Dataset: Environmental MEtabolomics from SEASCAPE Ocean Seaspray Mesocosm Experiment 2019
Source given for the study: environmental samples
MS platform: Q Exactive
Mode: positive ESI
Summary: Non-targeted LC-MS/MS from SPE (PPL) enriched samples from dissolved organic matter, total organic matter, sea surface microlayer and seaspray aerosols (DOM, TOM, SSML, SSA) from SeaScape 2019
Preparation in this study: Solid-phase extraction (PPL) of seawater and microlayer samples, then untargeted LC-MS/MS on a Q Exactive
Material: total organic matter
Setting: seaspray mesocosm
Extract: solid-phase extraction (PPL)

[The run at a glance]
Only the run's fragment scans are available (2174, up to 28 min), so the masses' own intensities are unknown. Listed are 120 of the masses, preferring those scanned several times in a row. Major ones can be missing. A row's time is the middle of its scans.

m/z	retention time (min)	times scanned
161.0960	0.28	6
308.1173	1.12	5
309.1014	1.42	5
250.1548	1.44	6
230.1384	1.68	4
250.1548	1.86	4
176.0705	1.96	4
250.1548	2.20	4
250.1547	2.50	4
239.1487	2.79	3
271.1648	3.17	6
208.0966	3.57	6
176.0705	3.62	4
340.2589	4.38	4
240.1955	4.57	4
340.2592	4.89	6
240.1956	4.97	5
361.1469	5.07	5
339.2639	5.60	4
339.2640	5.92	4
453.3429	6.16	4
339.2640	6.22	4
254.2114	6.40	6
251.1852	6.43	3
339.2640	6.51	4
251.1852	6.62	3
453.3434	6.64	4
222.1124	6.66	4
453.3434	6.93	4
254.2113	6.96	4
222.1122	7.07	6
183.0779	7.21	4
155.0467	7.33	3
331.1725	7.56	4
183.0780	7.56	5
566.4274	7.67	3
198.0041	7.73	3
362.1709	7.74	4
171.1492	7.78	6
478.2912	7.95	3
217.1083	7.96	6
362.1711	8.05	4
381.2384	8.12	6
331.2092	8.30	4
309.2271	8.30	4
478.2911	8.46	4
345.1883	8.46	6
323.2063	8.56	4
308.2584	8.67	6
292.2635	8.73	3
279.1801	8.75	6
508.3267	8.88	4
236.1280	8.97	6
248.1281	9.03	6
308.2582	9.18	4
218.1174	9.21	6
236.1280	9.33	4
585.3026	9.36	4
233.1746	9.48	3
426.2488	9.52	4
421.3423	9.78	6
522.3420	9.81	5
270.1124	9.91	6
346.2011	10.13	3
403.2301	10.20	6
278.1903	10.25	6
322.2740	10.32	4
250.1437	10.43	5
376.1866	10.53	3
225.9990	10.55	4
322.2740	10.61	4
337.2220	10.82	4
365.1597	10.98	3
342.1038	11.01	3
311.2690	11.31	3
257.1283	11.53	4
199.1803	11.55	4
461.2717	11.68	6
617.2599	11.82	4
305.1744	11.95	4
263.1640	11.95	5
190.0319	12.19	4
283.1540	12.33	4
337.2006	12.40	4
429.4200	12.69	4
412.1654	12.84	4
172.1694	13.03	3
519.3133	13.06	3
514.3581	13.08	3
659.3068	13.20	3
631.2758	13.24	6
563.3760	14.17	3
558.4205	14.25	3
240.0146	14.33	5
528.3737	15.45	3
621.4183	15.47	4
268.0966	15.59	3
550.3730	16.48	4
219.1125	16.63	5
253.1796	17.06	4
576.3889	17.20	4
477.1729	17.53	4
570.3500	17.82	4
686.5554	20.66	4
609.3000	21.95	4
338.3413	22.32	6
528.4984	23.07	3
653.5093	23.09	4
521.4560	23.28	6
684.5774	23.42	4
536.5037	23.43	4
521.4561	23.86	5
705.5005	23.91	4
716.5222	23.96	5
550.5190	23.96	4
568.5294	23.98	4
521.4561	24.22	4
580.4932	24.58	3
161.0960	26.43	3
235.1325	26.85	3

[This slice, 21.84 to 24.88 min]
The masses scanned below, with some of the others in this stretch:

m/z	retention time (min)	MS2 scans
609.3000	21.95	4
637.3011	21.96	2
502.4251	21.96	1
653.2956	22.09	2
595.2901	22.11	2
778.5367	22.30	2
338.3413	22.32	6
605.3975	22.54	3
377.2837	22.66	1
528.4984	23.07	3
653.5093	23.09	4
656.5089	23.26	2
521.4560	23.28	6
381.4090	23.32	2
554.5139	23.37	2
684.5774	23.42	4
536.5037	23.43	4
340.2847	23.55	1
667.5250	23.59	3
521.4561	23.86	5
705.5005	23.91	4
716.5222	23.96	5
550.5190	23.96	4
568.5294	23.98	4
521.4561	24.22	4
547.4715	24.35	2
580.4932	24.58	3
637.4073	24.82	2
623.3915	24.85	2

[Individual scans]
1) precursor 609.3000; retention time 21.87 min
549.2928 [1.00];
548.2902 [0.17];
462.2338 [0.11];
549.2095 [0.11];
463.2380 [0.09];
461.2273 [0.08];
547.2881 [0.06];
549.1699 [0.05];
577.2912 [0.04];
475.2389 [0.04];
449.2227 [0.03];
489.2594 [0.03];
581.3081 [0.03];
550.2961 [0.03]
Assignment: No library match. No formula scored well.

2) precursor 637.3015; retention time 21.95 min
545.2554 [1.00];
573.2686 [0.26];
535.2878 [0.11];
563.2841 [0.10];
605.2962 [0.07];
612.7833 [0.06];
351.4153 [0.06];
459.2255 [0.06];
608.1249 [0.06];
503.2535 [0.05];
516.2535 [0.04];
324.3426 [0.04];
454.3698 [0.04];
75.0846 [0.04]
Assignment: Ion C37H41N4O6+, likely [M+H]+ of C37H40N4O6; structure open. Confidence 0.92. Likely class: Tetrapyrroles and derivatives. This scan alone may not settle the call.
Chance of each structure for C37H40N4O6 [M+H]+:
C=Cc1c(C)c2cc3[nH]c(cc4nc(c(CC(=O)OC)c5nc(cc1[nH]2)C(C)=C5C(=O)OC)C(CCC(=O)OC)C4C)c(C)c3C=C 0.30
C=Cc1cc2cc3[nH]c(cc4nc(cc5nc(cc1[nH]2)C(C)=C5CCC(=O)OC)C(CCC(=O)OC)=C4C)c(C)c3CCC(=O)OC 0.03
other 0.67
Annotated peaks:
573.2686 = C32H37N4O6+
516.2535 = C35H34NO3+
503.2535 = C30H35N2O5+

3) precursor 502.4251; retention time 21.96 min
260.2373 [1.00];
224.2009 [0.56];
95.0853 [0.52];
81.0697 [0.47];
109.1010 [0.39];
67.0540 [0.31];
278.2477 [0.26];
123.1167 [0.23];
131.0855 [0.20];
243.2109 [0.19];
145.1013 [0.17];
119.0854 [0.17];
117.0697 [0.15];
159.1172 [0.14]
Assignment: Tentatively the lipid Cer 32:4;O3 (C32H57NO4, [M+H-H2O]+). Confidence 0.51.
Annotated peaks:
278.2477 = C18H32NO+
260.2373 = C18H30N+
243.2109 = C18H27+
224.2009 = C14H26NO+
159.1172 = C12H15+
145.1013 = C11H13+
131.0855 = C10H11+
123.1167 = C9H15+
119.0854 = C9H11+
117.0697 = C9H9+
109.1010 = C8H13+
95.0853 = C7H11+
81.0697 = C6H9+
67.0540 = C5H7+

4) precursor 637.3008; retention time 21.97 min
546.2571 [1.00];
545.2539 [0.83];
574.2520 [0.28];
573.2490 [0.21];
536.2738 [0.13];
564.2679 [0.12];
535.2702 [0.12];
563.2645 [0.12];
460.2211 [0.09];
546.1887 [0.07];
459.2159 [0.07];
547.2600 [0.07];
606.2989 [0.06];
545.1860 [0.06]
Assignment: Composition C37H41N4O6+; not identified further. This scan alone may not settle the call.

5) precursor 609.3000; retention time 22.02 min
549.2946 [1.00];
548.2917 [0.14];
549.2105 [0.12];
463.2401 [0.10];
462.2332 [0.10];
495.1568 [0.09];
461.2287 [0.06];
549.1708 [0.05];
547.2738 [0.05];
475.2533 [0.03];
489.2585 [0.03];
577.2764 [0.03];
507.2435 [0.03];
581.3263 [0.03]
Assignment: Tentative composition C36H39N4O5+. What was isolated is the M+2 isotope of that ion.

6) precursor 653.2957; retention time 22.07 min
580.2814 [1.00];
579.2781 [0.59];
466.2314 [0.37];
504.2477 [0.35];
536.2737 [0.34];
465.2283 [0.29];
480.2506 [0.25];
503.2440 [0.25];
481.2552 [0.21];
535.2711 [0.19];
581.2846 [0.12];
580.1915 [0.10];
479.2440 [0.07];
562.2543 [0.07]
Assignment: Tentative composition C37H41N4O7+. This scan alone may not settle the call.

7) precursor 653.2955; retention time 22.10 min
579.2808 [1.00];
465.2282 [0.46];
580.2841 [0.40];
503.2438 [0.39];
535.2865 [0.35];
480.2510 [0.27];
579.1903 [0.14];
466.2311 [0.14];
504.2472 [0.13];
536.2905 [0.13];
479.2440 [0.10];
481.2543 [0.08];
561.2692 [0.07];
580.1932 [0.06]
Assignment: Tentative composition C37H41N4O7+. This scan alone may not settle the call.

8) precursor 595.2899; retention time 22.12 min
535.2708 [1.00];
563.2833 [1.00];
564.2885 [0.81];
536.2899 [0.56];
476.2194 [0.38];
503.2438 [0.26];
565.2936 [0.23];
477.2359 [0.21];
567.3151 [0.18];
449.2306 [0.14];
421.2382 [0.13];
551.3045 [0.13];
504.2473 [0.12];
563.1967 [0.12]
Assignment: Tentative composition C35H39N4O5+.

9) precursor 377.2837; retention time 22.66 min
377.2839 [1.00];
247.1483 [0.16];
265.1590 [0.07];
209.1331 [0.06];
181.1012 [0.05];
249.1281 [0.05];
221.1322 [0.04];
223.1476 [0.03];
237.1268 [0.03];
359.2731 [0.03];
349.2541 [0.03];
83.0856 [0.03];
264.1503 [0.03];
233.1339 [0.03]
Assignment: Tentative composition C27H37O+. Confidence 0.78.
Annotated peaks:
377.2839 = C27H37O+ (precursor)
359.2731 = C27H35+
265.1590 = C19H21O+
264.1503 = C19H20O+•
249.1281 = C18H17O+
247.1483 = C19H19+
237.1268 = C17H17O+
223.1476 = C17H19+
221.1322 = C17H17+
209.1331 = C16H17+
181.1012 = C14H13+
83.0856 = C6H11+

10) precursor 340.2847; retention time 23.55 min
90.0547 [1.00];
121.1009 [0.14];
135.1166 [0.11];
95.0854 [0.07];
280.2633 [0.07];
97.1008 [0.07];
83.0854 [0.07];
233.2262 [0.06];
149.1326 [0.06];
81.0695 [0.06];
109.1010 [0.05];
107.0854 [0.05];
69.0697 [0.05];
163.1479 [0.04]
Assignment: Tentatively the lipid FA 17:1 amide of alanine (C20H37NO3, [M+H]+). Confidence 0.69.
Annotated peaks:
280.2633 = C18H34NO+
233.2262 = C17H29+
149.1326 = C11H17+
135.1166 = C10H15+
121.1009 = C9H13+
109.1010 = C8H13+
107.0854 = C8H11+
97.1008 = C7H13+
95.0854 = C7H11+
90.0547 = C3H8NO2+
83.0854 = C6H11+
81.0695 = C6H9+
69.0697 = C5H9+

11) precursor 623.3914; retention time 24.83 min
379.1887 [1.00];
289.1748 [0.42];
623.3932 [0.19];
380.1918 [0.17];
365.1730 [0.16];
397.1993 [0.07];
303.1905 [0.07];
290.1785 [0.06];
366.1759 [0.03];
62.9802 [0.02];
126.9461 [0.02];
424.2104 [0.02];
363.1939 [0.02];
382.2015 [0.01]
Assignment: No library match. No formula scored well.

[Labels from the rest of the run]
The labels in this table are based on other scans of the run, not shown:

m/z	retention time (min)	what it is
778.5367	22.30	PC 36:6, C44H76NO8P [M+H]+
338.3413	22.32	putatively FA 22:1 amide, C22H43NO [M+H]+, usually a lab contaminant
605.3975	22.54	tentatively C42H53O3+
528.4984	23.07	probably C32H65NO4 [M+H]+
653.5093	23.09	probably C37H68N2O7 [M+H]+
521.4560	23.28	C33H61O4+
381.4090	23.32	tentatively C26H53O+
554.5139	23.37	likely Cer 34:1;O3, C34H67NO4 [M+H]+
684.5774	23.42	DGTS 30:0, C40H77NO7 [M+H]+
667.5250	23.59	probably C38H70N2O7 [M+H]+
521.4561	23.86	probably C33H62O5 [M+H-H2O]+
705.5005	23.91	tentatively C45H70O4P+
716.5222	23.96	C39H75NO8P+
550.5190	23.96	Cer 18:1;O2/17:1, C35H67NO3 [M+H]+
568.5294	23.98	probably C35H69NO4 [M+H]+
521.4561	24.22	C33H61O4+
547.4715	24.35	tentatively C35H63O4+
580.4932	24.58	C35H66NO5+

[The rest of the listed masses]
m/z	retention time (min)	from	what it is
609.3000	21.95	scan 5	perhaps an isotope peak of C36H39N4O5+
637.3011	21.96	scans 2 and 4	probably C37H40N4O6 [M+H]+
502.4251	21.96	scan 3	tentatively Cer 32:4;O3, C32H57NO4 [M+H-H2O]+
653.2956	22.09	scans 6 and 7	tentatively C37H41N4O7+
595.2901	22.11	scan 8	tentatively C35H39N4O5+
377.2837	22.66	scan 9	tentatively C27H37O+
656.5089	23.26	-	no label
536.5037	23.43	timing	probably [M+H-H2O]+ of the molecule that gives 554.5139 (likely Cer 34:1;O3)
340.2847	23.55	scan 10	tentatively FA 17:1 amide of alanine, C20H37NO3 [M+H]+
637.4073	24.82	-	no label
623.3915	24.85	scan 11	no label

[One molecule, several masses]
- At 23.37 min, 2 masses probably come from one molecule, likely Cer 34:1;O3 (C34H67NO4): 554.5139 [M+H]+ and 536.5037 [M+H-H2O]+.